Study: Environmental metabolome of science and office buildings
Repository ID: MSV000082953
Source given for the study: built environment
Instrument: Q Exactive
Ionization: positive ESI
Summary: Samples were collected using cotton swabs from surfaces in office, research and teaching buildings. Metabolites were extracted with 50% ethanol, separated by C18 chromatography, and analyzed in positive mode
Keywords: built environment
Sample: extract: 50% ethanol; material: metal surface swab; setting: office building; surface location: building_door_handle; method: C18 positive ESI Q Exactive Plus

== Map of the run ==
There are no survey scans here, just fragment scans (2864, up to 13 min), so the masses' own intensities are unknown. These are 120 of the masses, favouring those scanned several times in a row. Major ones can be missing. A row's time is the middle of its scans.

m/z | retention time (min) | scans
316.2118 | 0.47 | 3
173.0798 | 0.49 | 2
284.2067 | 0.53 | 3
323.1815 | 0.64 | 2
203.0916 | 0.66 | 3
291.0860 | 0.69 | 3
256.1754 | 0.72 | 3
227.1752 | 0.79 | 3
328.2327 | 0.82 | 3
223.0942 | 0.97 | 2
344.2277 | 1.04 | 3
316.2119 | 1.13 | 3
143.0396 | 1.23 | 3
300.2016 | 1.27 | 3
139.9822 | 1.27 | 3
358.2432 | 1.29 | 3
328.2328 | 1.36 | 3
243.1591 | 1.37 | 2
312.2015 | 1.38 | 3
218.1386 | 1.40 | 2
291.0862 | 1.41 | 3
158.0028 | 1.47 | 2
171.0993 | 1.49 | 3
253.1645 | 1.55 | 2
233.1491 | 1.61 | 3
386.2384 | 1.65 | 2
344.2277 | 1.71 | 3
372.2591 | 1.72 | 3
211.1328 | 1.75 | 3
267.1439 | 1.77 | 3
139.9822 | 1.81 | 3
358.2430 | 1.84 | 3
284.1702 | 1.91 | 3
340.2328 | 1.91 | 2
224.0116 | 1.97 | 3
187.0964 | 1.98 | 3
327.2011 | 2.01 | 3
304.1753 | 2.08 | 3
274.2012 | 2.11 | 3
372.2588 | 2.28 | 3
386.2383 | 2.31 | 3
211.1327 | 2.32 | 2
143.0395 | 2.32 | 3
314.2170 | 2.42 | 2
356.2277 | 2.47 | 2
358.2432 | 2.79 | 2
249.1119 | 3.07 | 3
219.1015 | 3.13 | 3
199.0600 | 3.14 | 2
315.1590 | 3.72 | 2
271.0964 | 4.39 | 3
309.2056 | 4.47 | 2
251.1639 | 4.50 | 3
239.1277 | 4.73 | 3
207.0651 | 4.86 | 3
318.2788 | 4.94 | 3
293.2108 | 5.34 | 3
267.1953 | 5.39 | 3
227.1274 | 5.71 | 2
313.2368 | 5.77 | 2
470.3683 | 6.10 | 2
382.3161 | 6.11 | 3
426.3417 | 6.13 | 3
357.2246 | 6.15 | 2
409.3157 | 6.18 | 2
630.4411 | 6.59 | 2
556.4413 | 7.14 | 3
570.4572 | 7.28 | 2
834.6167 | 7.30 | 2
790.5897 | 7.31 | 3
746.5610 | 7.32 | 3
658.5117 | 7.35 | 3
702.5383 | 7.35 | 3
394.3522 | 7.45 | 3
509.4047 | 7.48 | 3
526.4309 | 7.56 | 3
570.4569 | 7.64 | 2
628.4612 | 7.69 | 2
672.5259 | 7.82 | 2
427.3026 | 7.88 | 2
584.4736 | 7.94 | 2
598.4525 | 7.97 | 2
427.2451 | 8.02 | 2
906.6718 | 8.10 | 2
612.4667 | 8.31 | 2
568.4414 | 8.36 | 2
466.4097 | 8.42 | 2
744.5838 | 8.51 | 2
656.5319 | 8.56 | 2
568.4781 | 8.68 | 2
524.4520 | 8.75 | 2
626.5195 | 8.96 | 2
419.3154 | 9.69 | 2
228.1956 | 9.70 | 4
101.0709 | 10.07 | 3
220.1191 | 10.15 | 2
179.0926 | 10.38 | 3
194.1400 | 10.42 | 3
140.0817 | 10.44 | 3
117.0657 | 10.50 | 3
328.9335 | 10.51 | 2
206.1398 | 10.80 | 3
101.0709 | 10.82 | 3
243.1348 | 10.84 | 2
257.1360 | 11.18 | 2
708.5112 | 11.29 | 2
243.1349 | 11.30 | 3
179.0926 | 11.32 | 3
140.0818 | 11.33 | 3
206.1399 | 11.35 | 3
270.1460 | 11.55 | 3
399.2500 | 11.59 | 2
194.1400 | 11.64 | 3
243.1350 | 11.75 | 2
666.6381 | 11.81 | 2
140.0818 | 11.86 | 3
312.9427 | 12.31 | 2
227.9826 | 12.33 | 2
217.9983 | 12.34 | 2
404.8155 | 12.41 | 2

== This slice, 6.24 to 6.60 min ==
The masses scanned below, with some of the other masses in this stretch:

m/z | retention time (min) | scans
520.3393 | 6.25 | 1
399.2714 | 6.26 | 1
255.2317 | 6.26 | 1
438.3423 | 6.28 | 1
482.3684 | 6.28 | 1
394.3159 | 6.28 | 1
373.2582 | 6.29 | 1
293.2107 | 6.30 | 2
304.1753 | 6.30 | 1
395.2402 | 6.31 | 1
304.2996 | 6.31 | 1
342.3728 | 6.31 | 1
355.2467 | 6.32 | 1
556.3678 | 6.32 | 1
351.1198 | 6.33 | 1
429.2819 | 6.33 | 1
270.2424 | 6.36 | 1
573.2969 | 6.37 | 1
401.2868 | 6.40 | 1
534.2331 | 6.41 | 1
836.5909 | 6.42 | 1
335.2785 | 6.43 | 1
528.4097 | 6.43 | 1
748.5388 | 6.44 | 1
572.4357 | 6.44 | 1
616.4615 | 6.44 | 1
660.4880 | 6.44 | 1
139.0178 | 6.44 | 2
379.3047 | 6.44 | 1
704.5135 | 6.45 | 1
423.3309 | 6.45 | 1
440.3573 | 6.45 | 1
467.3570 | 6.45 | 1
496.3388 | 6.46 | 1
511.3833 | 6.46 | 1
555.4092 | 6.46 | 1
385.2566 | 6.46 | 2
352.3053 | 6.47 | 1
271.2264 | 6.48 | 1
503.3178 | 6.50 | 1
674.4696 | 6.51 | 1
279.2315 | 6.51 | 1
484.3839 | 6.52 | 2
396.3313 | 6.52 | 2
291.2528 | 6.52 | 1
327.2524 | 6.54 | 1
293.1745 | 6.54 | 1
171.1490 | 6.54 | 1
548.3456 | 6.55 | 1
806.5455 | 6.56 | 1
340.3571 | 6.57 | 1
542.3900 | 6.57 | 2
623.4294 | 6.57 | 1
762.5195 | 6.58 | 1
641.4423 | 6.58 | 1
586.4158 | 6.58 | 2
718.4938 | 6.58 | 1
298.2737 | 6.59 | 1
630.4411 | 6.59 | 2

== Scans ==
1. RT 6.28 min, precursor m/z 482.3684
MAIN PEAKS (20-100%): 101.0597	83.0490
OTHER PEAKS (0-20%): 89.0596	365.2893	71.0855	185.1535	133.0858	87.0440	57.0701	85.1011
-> Formula C24H48O8 ([M+NH4]+), rings plus double bonds: 1. No structure assigned.
Fragment ions:
  365.2893 C19H41O6+ (loss of C5H11NO2)
  185.1535 C11H21O2+
  133.0858 C6H13O3+
  101.0597 C5H9O2+
  89.0596 C4H9O2+
  87.0440 C4H7O2+
  85.1011 C6H13+
  83.0490 C5H7O+
  71.0855 C5H11+
  57.0701 C4H9+

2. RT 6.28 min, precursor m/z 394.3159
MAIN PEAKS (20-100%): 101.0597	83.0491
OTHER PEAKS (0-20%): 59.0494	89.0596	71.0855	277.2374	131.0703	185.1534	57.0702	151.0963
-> Best ion formula, uncertain: C20H44NO6+.
Fragment ions:
  277.2374 C15H33O4+ (loss of C5H11NO2)
  185.1534 C11H21O2+
  151.0963 C6H15O4+
  131.0703 C6H11O3+
  101.0597 C5H9O2+
  89.0596 C4H9O2+
  83.0491 C5H7O+
  71.0855 C5H11+
  59.0494 C3H7O+
  57.0702 C4H9+

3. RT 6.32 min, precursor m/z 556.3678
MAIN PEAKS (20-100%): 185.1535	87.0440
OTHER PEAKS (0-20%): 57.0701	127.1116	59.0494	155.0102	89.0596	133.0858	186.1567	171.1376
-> Ion C26H54NO11+, likely [M+NH4]+ of C26H50O11; structure open. This scan alone may not settle the call.
Fragment ions:
  185.1535 C11H21O2+
  171.1376 C10H19O2+
  133.0858 C6H13O3+
  127.1116 C8H15O+
  89.0596 C4H9O2+
  87.0440 C4H7O2+
  59.0494 C3H7O+
  57.0701 C4H9+

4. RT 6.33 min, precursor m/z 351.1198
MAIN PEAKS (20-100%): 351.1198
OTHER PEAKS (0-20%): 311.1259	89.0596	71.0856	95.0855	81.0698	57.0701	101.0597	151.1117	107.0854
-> [M+Na]+ of C19H20O5; best candidate, uncertain: 2-(2-benzoyloxyethoxy)ethyl 4-methylbenzoate, Cc1ccc(C(=O)OCCOCCOC(=O)c2ccccc2)cc1. Likely class: Benzene and substituted derivatives. This ion alone may not settle the call.
Fragment ions:
  351.1198 C19H20NaO5+ precursor
  151.1117 C10H15O+
  107.0854 C8H11+
  101.0597 C5H9O2+
  95.0855 C7H11+
  81.0698 C6H9+
  71.0856 C5H11+
  57.0701 C4H9+

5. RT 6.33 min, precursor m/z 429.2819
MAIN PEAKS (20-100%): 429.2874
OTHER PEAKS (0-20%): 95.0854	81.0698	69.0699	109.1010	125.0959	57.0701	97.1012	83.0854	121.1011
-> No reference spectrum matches. No formula scored well. Small ions: 125.0959 C8H13O+, 121.1011 C9H13+, 109.1010 C8H13+, 97.1012 C7H13+, 95.0854 C7H11+, 83.0854 C6H11+, 81.0698 C6H9+, 69.0699 C5H9+, 57.0701 C4H9+.

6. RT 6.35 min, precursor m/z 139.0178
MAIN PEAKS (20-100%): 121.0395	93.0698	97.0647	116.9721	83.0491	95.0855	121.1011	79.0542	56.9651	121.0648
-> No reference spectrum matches. No formula scored well.

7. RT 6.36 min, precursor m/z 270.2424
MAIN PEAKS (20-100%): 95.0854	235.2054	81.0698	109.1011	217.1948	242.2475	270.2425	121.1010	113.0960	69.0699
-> Ion formula C16H32NO2+; adduct and structure open.
Fragment ions:
  270.2425 C16H32NO2+ precursor
  242.2475 C15H32NO+ (loss of CO)
  235.2054 C16H27O+ (loss of H2O + NH3)
  217.1948 C16H25+ (loss of 2 H2O + NH3)
  121.1010 C9H13+
  113.0960 C7H13O+ (loss of C9H19NO)
  109.1011 C8H13+ (loss of C8H19NO2)
  95.0854 C7H11+ (loss of C9H21NO2)
  81.0698 C6H9+ (loss of C10H23NO2)
  69.0699 C5H9+

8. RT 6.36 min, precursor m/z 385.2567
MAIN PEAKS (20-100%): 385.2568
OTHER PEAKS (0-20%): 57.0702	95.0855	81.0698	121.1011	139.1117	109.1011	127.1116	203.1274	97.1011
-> Best ion formula, uncertain: C21H37O6+. This ion alone may not settle the call.
Fragment ions:
  385.2568 C21H37O6+ precursor
  203.1274 C10H19O4+ (loss of C11H18O2)
  139.1117 C9H15O+
  127.1116 C8H15O+
  121.1011 C9H13+
  109.1011 C8H13+
  97.1011 C7H13+
  95.0855 C7H11+
  81.0698 C6H9+
  57.0702 C4H9+

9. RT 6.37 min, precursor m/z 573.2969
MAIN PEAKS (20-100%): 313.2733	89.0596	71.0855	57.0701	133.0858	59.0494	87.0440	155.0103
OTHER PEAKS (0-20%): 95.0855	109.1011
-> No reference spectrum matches. Tentative formulas, best first: C32H46O7P+ 0.41. Small ions: 133.0858 C6H13O3+, 109.1011 C8H13+, 95.0855 C7H11+, 89.0596 C4H9O2+, 87.0440 C4H7O2+, 71.0855 C5H11+, 59.0494 C3H7O+, 57.0701 C4H9+. Possible markers: 133.0858 (polyethylene glycol unit), 89.0596 (polyethylene glycol unit).

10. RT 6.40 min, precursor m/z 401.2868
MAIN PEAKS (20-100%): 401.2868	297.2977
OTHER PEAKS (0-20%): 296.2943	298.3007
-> Ion formula C20H42NaO6+; adduct and structure open. This ion alone may not settle the call.

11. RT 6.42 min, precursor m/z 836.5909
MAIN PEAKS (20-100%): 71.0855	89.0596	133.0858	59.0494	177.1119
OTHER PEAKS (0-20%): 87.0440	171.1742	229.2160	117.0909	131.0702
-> Tentatively CCCCCCCCCCOCCOCCOCCOCCOCCOCCOCCOCCOCCOCCOCCOCCOCCOCCOCCO or a related isomer (C40H82O16, [M+NH4]+).
Fragment ions:
  229.2160 C14H29O2+
  177.1119 C8H17O4+
  171.1742 C11H23O+
  133.0858 C6H13O3+
  131.0702 C6H11O3+
  117.0909 C6H13O2+
  89.0596 C4H9O2+
  87.0440 C4H7O2+
  71.0855 C5H11+
  59.0494 C3H7O+
Candidates for C40H82O16 [M+NH4]+, with the chance of each:
  CCCCCCCCCCOCCOCCOCCOCCOCCOCCOCCOCCOCCOCCOCCOCCOCCOCCOCCO 0.29
  other 0.71

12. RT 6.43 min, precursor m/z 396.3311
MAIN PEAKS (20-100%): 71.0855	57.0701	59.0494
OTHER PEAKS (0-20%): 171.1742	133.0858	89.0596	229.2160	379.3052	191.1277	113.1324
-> Ion C20H46NO6+, likely [M+NH4]+ of C20H42O6; structure open. Likely class: Organooxygen compounds.
Fragment ions:
  379.3052 C20H43O6+ (loss of NH3)
  191.1277 C9H19O4+
  171.1742 C11H23O+
  133.0858 C6H13O3+
  113.1324 C8H17+
  89.0596 C4H9O2+
  71.0855 C5H11+
  59.0494 C3H7O+
  57.0701 C4H9+
Candidates for C20H42O6 [M+NH4]+, with the chance of each:
  CCCCCCCCOCC(C)OCC(C)OCCOCCOCCO (in silico) 0.07
  CCCCC(CC)COCC(C)OCC(C)OCCOCCOCCO (in silico) 0.04
  other 0.89

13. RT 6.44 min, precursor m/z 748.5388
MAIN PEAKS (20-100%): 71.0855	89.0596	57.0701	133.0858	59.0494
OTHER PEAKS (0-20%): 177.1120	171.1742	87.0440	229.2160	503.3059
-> Tentatively CCCCCCCCCCOCCOCCOCCOCCOCCOCCOCCOCCOCCOCCOCCOCCOCCO or a related isomer (C36H74O14, [M+NH4]+). Likely class: Organooxygen compounds.
Fragment ions:
  503.3059 C22H47O12+
  229.2160 C14H29O2+
  177.1120 C8H17O4+
  171.1742 C11H23O+
  133.0858 C6H13O3+
  89.0596 C4H9O2+
  87.0440 C4H7O2+
  71.0855 C5H11+
  59.0494 C3H7O+
  57.0701 C4H9+

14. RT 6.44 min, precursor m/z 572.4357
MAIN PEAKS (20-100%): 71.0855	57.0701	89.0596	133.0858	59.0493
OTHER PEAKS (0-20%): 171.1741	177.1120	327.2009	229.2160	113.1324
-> Ion C28H62NO10+, likely [M+NH4]+ of C28H58O10; structure open. Likely class: Organooxygen compounds.
Fragment ions:
  327.2009 C14H31O8+
  229.2160 C14H29O2+
  177.1120 C8H17O4+
  171.1741 C11H23O+
  133.0858 C6H13O3+
  113.1324 C8H17+
  89.0596 C4H9O2+
  71.0855 C5H11+
  59.0493 C3H7O+
  57.0701 C4H9+
Candidates for C28H58O10 [M+NH4]+, with the chance of each:
  CCCCCCCCOCC(C)OCC(C)OCCOCCOCCOCCOCCOCCOCCO (in silico) 0.13
  CCCCCCCCCCOCCOCCOCCOCCOCCOCCOCCOCCOCCO 0.03
  other 0.84

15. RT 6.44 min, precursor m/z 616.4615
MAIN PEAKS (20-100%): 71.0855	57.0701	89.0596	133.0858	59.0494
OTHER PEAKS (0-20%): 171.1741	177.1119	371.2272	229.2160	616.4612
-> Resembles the [M+NH4]+ spectrum of Polidocanol (CCCCCCCCCCCCOCCOCCOCCOCCOCCOCCOCCOCCOCCO, m/z 600.4681); the precursor differs by +O. Ion C30H66NO11+, neutral C30H62O11. The link is tentative.
Fragment ions:
  616.4612 C30H66NO11+ precursor
  229.2160 C14H29O2+
  177.1119 C8H17O4+
  133.0858 C6H13O3+
  89.0596 C4H9O2+
  71.0855 C5H11+
  59.0494 C3H7O+
  57.0701 C4H9+

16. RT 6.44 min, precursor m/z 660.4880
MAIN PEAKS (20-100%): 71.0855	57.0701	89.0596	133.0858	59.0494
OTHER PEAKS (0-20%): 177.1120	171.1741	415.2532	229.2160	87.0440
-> Ion C32H70NO12+, likely [M+NH4]+ of C32H66O12; structure open. Likely class: Organooxygen compounds.
Fragment ions:
  415.2532 C18H39O10+
  229.2160 C14H29O2+
  177.1120 C8H17O4+
  171.1741 C11H23O+
  133.0858 C6H13O3+
  89.0596 C4H9O2+
  87.0440 C4H7O2+
  71.0855 C5H11+
  59.0494 C3H7O+
  57.0701 C4H9+
Candidates for C32H66O12 [M+NH4]+, with the chance of each:
  CCCCCCCCOCC(C)OCC(C)OCCOCCOCCOCCOCCOCCOCCOCCOCCO (in silico) 0.15
  CCCCCCCCCCOCCOCCOCCOCCOCCOCCOCCOCCOCCOCCOCCO 0.03
  other 0.82

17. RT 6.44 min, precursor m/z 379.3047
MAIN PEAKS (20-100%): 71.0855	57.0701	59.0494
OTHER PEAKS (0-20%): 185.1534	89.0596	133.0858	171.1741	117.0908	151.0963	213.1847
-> Comes out with scan 12, and the two masses fit one molecule, C20H42O6, as [M+NH4]+ there and [M+H]+ here. That would make the ion C20H43O6+.
Fragment ions:
  185.1534 C11H21O2+
  171.1741 C11H23O+
  151.0963 C6H15O4+
  133.0858 C6H13O3+
  117.0908 C6H13O2+
  89.0596 C4H9O2+
  71.0855 C5H11+
  59.0494 C3H7O+
  57.0701 C4H9+
Candidates for C20H42O6 [M+H]+, with the chance of each:
  CCCCCCCCOCC(C)OCC(C)OCCOCCOCCO (in silico) 0.08
  CCCCC(CC)COCC(C)OCC(C)OCCOCCOCCO (in silico) 0.05
  other 0.87

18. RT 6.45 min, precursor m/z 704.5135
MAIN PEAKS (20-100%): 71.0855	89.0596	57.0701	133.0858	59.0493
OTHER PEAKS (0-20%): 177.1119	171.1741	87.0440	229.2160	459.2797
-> Ion C34H74NO13+, likely [M+NH4]+ of C34H70O13; structure open. Likely class: Organooxygen compounds.
Fragment ions:
  459.2797 C20H43O11+
  229.2160 C14H29O2+
  177.1119 C8H17O4+
  171.1741 C11H23O+
  133.0858 C6H13O3+
  89.0596 C4H9O2+
  87.0440 C4H7O2+
  71.0855 C5H11+
  59.0493 C3H7O+
  57.0701 C4H9+
Candidates for C34H70O13 [M+NH4]+, with the chance of each:
  CCCCCCCCOCC(C)OCC(C)OCCOCCOCCOCCOCCOCCOCCOCCOCCOCCO (in silico) 0.21
  other 0.79

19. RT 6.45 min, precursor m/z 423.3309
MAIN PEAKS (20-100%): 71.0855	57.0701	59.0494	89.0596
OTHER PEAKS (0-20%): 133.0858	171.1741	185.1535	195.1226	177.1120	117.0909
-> Ion C22H47O7+, likely [M+H]+ of C22H46O7; structure open. Likely class: Organooxygen compounds.
Fragment ions:
  195.1226 C8H19O5+
  185.1535 C11H21O2+
  177.1120 C8H17O4+
  171.1741 C11H23O+
  133.0858 C6H13O3+
  117.0909 C6H13O2+
  89.0596 C4H9O2+
  71.0855 C5H11+
  59.0494 C3H7O+
  57.0701 C4H9+
Candidates for C22H46O7 [M+H]+, with the chance of each:
  CCCCCCCCOCC(C)OCC(C)OCCOCCOCCOCCO (in silico) 0.16
  CCCCCCCCCCOCCOCCOCCOCCOCCOCCO 0.04
  other 0.80

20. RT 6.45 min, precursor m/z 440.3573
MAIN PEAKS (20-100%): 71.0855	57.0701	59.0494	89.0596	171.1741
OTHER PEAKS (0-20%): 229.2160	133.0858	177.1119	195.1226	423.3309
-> Comes out with scan 19, and the two masses fit one molecule, C22H46O7, as [M+H]+ there and [M+NH4]+ here. That would make the ion C22H50NO7+.
Fragment ions:
  423.3309 C22H47O7+ (loss of NH3)
  229.2160 C14H29O2+
  195.1226 C8H19O5+
  177.1119 C8H17O4+
  171.1741 C11H23O+
  133.0858 C6H13O3+
  89.0596 C4H9O2+
  71.0855 C5H11+
  59.0494 C3H7O+
  57.0701 C4H9+
Candidates for C22H46O7 [M+NH4]+, with the chance of each:
  CCCCCCCCOCC(C)OCC(C)OCCOCCOCCOCCO (in silico) 0.19
  CCCCC(CC)COCC(C)OCC(C)OCCOCCOCCOCCO (in silico) 0.03
  other 0.78

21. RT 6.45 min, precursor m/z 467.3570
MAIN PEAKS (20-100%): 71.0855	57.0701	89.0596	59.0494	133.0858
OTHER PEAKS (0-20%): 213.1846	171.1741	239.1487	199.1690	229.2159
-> Ion formula C24H51O8+; adduct and structure open. Likely class: Organooxygen compounds.
Fragment ions:
  239.1487 C10H23O6+
  229.2159 C14H29O2+
  213.1846 C13H25O2+
  199.1690 C12H23O2+
  171.1741 C11H23O+
  133.0858 C6H13O3+
  89.0596 C4H9O2+
  71.0855 C5H11+
  59.0494 C3H7O+
  57.0701 C4H9+

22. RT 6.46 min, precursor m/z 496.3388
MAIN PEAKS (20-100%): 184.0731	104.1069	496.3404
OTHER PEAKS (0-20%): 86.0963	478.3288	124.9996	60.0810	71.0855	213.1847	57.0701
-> lysophosphatidylcholine; LPC 16:0; C24H50NO7P; [M+H]+.
Fragment ions:
  496.3404 C24H51NO7P+ precursor
  478.3288 C24H49NO6P+ (loss of H2O)
  184.0731 C5H15NO4P+
  124.9996 C2H6O4P+
  104.1069 C5H14NO+
  86.0963 C5H12N+
  60.0810 C3H10N+

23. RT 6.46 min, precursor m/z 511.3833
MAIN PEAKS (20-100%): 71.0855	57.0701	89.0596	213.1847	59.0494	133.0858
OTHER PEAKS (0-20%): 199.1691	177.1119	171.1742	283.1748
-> Tentatively CCCCCCCCCCOCCOCCOCCOCCOCCOCCOCCOCCO or a related isomer (C26H54O9, [M+H]+). Likely class: Organooxygen compounds.
Fragment ions:
  283.1748 C12H27O7+
  213.1847 C13H25O2+
  199.1691 C12H23O2+
  177.1119 C8H17O4+
  171.1742 C11H23O+
  133.0858 C6H13O3+
  89.0596 C4H9O2+
  71.0855 C5H11+
  59.0494 C3H7O+
  57.0701 C4H9+

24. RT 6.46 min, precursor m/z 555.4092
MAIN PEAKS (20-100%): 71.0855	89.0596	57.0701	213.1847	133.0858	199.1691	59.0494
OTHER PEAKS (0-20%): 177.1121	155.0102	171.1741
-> Elutes with scan 14, and together they fit one molecule, C28H58O10, as [M+NH4]+ there and [M+H]+ here. So this ion is probably C28H59O10+.
Fragment ions:
  213.1847 C13H25O2+
  199.1691 C12H23O2+
  177.1121 C8H17O4+
  171.1741 C11H23O+
  133.0858 C6H13O3+
  89.0596 C4H9O2+
  71.0855 C5H11+
  59.0494 C3H7O+
  57.0701 C4H9+
Candidates for C28H58O10 [M+H]+, with the chance of each:
  CCCCCCCCCCOCCOCCOCCOCCOCCOCCOCCOCCOCCO 0.18
  CCCCCCCCOCC(C)OCC(C)OCCOCCOCCOCCOCCOCCOCCO (in silico) 0.05
  other 0.77

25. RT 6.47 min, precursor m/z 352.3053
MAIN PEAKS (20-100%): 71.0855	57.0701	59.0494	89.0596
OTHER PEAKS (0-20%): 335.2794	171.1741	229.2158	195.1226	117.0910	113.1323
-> Ion C18H42NO5+, likely [M+NH4]+ of C18H38O5; structure open. Likely class: Organooxygen compounds.
Fragment ions:
  335.2794 C18H39O5+ (loss of NH3)
  195.1226 C8H19O5+ (loss of C10H23N)
  171.1741 C11H23O+
  117.0910 C6H13O2+
  113.1323 C8H17+
  71.0855 C5H11+
  59.0494 C3H7O+
  57.0701 C4H9+
Candidates for C18H38O5 [M+NH4]+, with the chance of each:
  2-[2-[2-(2-decoxyethoxy)ethoxy]ethoxy]ethanol, CCCCCCCCCCOCCOCCOCCOCCO 0.09
  CCCCCCCCOCC(C)OCC(C)OCCOCCO (in silico) 0.05
  CCCCC(CC)COCC(C)OCC(C)OCCOCCO (in silico) 0.03
  other 0.83

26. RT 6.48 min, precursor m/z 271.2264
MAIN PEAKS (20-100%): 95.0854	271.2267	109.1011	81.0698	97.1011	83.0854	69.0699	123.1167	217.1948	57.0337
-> Level 3: related to FA 16:1, with +O (+15.9949 Da). Ion C16H31O3+, neutral C16H30O3. Suggests an extra oxygen (hydroxylated or oxidized form). Treat the relationship as a lead only.
Fragment ions:
  271.2267 C16H31O3+ precursor
  123.1167 C9H15+ (loss of C7H16O3)
  109.1011 C8H13+ (loss of C8H18O3)
  97.1011 C7H13+ (loss of C9H18O3)
  95.0854 C7H11+ (loss of C9H20O3)
  83.0854 C6H11+ (loss of C10H20O3)
  81.0698 C6H9+ (loss of C10H22O3)
  69.0699 C5H9+
  57.0337 C3H5O+

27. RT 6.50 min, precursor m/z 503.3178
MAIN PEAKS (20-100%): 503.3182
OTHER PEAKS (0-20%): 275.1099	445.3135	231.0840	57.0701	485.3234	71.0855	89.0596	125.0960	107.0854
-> Best ion formula, uncertain: C24H48NaO9+. This ion alone may not settle the call.
Fragment ions:
  503.3182 C24H48NaO9+ precursor
  445.3135 C22H46NaO7+ (loss of C2H2O2)
  275.1099 C10H20NaO7+
  231.0840 C8H16NaO6+
  125.0960 C8H13O+
  107.0854 C8H11+
  89.0596 C4H9O2+
  71.0855 C5H11+
  57.0701 C4H9+

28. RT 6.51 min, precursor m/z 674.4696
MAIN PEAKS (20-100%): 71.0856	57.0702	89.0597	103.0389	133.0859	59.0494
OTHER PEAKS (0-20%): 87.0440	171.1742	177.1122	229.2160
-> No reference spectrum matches. No formula scored well. Small ions: 171.1742 C11H23O+, 133.0859 C6H13O3+, 103.0389 C4H7O3+, 89.0597 C4H9O2+, 87.0440 C4H7O2+, 71.0856 C5H11+, 59.0494 C3H7O+, 57.0702 C4H9+. Possible markers: 133.0859 (polyethylene glycol unit), 89.0597 (polyethylene glycol unit).

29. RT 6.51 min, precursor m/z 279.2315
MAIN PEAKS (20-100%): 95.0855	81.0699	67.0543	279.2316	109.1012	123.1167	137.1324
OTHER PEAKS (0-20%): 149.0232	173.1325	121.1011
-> Ion formula C18H31O2+; adduct and structure open. Likely class: Fatty Acyls.
Fragment ions:
  279.2316 C18H31O2+ precursor
  137.1324 C10H17+ (loss of C8H14O2)
  123.1167 C9H15+ (loss of C9H16O2)
  121.1011 C9H13+ (loss of C9H18O2)
  109.1012 C8H13+ (loss of C10H18O2)
  95.0855 C7H11+ (loss of C11H20O2)
  81.0699 C6H9+ (loss of C12H22O2)
  67.0543 C5H7+

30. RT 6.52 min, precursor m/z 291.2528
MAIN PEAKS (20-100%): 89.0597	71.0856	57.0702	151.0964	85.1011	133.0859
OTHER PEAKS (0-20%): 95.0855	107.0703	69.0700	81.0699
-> Tentatively 2-[2-(2-decoxyethoxy)ethoxy]ethanol, CCCCCCCCCCOCCOCCOCCO or a related isomer (C16H34O4, [M+H]+). Likely class: Organooxygen compounds.
Fragment ions:
  151.0964 C6H15O4+ (loss of C10H20)
  107.0703 C4H11O3+ (loss of C12H24O)
  95.0855 C7H11+
  85.1011 C6H13+
  81.0699 C6H9+
  71.0856 C5H11+
  69.0700 C5H9+
  57.0702 C4H9+

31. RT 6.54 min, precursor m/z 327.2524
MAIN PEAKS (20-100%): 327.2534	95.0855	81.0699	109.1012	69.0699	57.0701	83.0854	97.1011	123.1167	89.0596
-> Ion formula C19H35O4+; adduct and structure open.
Fragment ions:
  327.2534 C19H35O4+ precursor
  123.1167 C9H15+
  109.1012 C8H13+
  97.1011 C7H13+
  95.0855 C7H11+
  83.0854 C6H11+
  81.0699 C6H9+
  69.0699 C5H9+
  57.0701 C4H9+

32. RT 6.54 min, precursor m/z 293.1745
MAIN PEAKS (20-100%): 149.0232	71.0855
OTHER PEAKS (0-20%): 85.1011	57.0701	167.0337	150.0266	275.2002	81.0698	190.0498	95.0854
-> Ion C17H25O4+, likely [M+H]+ of C17H24O4; structure open. Likely class: Benzene and substituted derivatives.
Fragment ions:
  167.0337 C8H7O4+ (loss of C9H18)
  149.0232 C8H5O3+ (loss of C9H20O)
  85.1011 C6H13+
  71.0855 C5H11+
  57.0701 C4H9+

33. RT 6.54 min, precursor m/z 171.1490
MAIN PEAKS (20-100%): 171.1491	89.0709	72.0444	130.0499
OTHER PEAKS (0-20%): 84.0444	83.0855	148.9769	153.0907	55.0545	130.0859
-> Ion C9H19N2O+, likely [M+H]+ of C9H18N2O; structure open.
Fragment ions:
  171.1491 C9H19N2O+ precursor
  89.0709 C3H9N2O+ (loss of C6H10)
  84.0444 C4H6NO+ (loss of C5H13N)
  83.0855 C6H11+ (loss of C3H8N2O)
  72.0444 C3H6NO+ (loss of C6H13N)
  55.0545 C4H7+ (loss of C5H12N2O)
Candidates for C9H18N2O [M+H]+, with the chance of each:
  3-Cyclohexyl-1,1-dimethylurea, CN(C)C(=O)NC1CCCCC1 0.14
  other 0.86

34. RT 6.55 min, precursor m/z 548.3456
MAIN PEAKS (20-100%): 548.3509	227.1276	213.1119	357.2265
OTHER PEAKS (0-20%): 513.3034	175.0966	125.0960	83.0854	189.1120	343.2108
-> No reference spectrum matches. No formula scored well. Small ions: 125.0960 C8H13O+, 83.0854 C6H11+.

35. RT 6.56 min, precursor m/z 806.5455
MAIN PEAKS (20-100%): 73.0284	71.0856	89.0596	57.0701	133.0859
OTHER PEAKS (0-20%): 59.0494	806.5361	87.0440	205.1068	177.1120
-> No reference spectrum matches. No formula scored well. Small ions: 133.0859 C6H13O3+, 89.0596 C4H9O2+, 87.0440 C4H7O2+, 73.0284 C3H5O2+, 71.0856 C5H11+, 59.0494 C3H7O+, 57.0701 C4H9+. Possible markers: 133.0859 (polyethylene glycol unit), 89.0596 (polyethylene glycol unit).

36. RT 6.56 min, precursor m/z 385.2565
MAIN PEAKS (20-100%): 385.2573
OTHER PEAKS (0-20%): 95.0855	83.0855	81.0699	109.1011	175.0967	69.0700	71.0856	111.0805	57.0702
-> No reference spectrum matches. No formula scored well. Small ions: 111.0805 C7H11O+, 109.1011 C8H13+, 95.0855 C7H11+, 83.0855 C6H11+, 81.0699 C6H9+, 71.0856 C5H11+, 69.0700 C5H9+, 57.0702 C4H9+.

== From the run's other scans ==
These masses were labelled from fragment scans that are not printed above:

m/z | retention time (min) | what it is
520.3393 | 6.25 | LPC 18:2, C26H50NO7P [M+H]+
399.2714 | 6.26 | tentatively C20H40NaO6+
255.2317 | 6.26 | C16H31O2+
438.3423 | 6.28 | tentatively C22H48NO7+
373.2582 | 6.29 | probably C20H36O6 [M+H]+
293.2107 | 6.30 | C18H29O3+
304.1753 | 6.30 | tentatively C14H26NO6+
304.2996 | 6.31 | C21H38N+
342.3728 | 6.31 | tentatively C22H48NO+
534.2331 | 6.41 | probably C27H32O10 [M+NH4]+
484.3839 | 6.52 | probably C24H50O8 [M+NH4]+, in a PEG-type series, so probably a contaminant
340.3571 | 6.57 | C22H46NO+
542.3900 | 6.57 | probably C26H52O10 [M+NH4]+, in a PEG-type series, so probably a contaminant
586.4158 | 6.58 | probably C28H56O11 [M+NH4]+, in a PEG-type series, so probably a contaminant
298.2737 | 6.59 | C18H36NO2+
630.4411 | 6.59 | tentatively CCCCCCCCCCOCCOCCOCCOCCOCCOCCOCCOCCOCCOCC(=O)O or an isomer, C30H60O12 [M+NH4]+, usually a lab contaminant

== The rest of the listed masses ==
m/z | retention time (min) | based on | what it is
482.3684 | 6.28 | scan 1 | probably C24H48O8 [M+NH4]+
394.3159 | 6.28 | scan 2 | tentatively C20H44NO6+
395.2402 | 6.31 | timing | probably [M+Na]+ of the molecule that gives 373.2582 (C20H36O6)
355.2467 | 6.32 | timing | probably [M+H-H2O]+ of the molecule that gives 373.2582 (C20H36O6)
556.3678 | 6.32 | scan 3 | probably C26H50O11 [M+NH4]+
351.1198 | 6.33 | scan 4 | tentatively 2-(2-benzoyloxyethoxy)ethyl 4-methylbenzoate, C19H20O5 [M+Na]+, usually a lab contaminant
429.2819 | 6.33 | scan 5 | not assigned
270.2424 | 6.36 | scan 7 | C16H32NO2+
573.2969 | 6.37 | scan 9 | not assigned
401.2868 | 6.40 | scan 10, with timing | probably [M+Na]+ of the molecule that gives 379.3047 (C20H42O6), in a PEG-type series, so probably a contaminant
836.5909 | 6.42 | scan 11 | tentatively CCCCCCCCCCOCCOCCOCCOCCOCCOCCOCCOCCOCCOCCOCCOCCOCCOCCOCCO or an isomer, C40H82O16 [M+NH4]+, usually a lab contaminant
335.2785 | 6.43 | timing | probably [M+H]+ of the molecule that gives 352.3053 (C18H38O5), in a PEG-type series, so probably a contaminant
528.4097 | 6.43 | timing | probably [M+NH4]+ of the molecule that gives 511.3833 (tentatively CCCCCCCCCCOCCOCCOCCOCCOCCOCCOCCOCCO or an isomer), usually a lab contaminant
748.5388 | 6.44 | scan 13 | tentatively CCCCCCCCCCOCCOCCOCCOCCOCCOCCOCCOCCOCCOCCOCCOCCOCCO or an isomer, C36H74O14 [M+NH4]+, usually a lab contaminant
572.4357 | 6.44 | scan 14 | probably C28H58O10 [M+NH4]+, in a PEG-type series, so probably a contaminant
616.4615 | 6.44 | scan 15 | probably C30H62O11 [M+NH4]+, in a PEG-type series, so probably a contaminant
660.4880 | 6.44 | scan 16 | probably C32H66O12 [M+NH4]+, in a PEG-type series, so probably a contaminant
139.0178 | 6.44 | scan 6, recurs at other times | not assigned (perhaps background, or a peak's tail)
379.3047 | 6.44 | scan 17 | probably C20H42O6 [M+H]+, in a PEG-type series, so probably a contaminant
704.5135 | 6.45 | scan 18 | probably C34H70O13 [M+NH4]+, in a PEG-type series, so probably a contaminant
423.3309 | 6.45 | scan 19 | probably C22H46O7 [M+H]+, in a PEG-type series, so probably a contaminant
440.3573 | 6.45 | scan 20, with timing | probably [M+NH4]+ of the molecule that gives 423.3309 (C22H46O7), in a PEG-type series, so probably a contaminant
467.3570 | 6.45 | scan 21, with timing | probably [M+H]+ of the molecule that gives 484.3839 (C24H50O8), in a PEG-type series, so probably a contaminant
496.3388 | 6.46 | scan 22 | LPC 16:0, C24H50NO7P [M+H]+
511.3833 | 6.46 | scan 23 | tentatively CCCCCCCCCCOCCOCCOCCOCCOCCOCCOCCOCCO or an isomer, C26H54O9 [M+H]+, usually a lab contaminant
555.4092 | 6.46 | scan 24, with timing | probably [M+H]+ of the molecule that gives 572.4357 (C28H58O10), in a PEG-type series, so probably a contaminant
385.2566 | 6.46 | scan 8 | tentatively C21H37O6+
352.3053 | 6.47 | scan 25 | probably C18H38O5 [M+NH4]+, in a PEG-type series, so probably a contaminant
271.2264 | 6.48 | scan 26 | C16H31O3+
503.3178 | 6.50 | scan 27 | tentatively C24H48NaO9+
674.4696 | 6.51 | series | likely a PEG-type polymer or detergent, in a series with steps of C2H4O
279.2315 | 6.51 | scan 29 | C18H31O2+
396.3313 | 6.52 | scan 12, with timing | probably [M+NH4]+ of the molecule that gives 379.3047 (C20H42O6), in a PEG-type series, so probably a contaminant
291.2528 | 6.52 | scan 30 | tentatively 2-[2-(2-decoxyethoxy)ethoxy]ethanol or an isomer, C16H34O4 [M+H]+, usually a lab contaminant
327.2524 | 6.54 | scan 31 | C19H35O4+
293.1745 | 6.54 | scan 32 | probably C17H24O4 [M+H]+
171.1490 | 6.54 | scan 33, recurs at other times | probably C9H18N2O [M+H]+ (perhaps background, or a peak's tail)
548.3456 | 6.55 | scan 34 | not assigned
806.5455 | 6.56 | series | likely a PEG-type polymer or detergent, in a series with steps of C2H4O
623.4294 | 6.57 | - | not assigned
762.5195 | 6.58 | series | likely a PEG-type polymer or detergent, in a series with steps of C2H4O
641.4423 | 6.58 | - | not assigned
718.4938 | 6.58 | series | likely a PEG-type polymer or detergent, in a series with steps of C2H4O

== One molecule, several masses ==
- At 6.29 min, 3 masses probably come from one molecule, C20H36O6: 373.2582 [M+H]+, 395.2402 [M+Na]+ and 355.2467 [M+H-H2O]+.
- At 6.44 min, 2 masses probably come from one molecule, C28H58O10, in a PEG-type series, so probably a contaminant: 572.4357 [M+NH4]+ and 555.4092 [M+H]+.
- At 6.44 min, 3 masses probably come from one molecule, C20H42O6, in a PEG-type series, so probably a contaminant: 379.3047 [M+H]+, 401.2868 [M+Na]+ and 396.3313 [M+NH4]+.
- At 6.45 min, 2 masses probably come from one molecule, C22H46O7, in a PEG-type series, so probably a contaminant: 423.3309 [M+H]+ and 440.3573 [M+NH4]+.
- At 6.46 min, 2 masses probably come from one molecule, tentatively CCCCCCCCCCOCCOCCOCCOCCOCCOCCOCCOCCO or an isomer (C26H54O9), usually a lab contaminant: 511.3833 [M+H]+ and 528.4097 [M+NH4]+.
- At 6.47 min, 2 masses probably come from one molecule, C18H38O5, in a PEG-type series, so probably a contaminant: 352.3053 [M+NH4]+ and 335.2785 [M+H]+.
- At 6.52 min, 2 masses probably come from one molecule, C24H50O8, in a PEG-type series, so probably a contaminant: 484.3839 [M+NH4]+ and 467.3570 [M+H]+.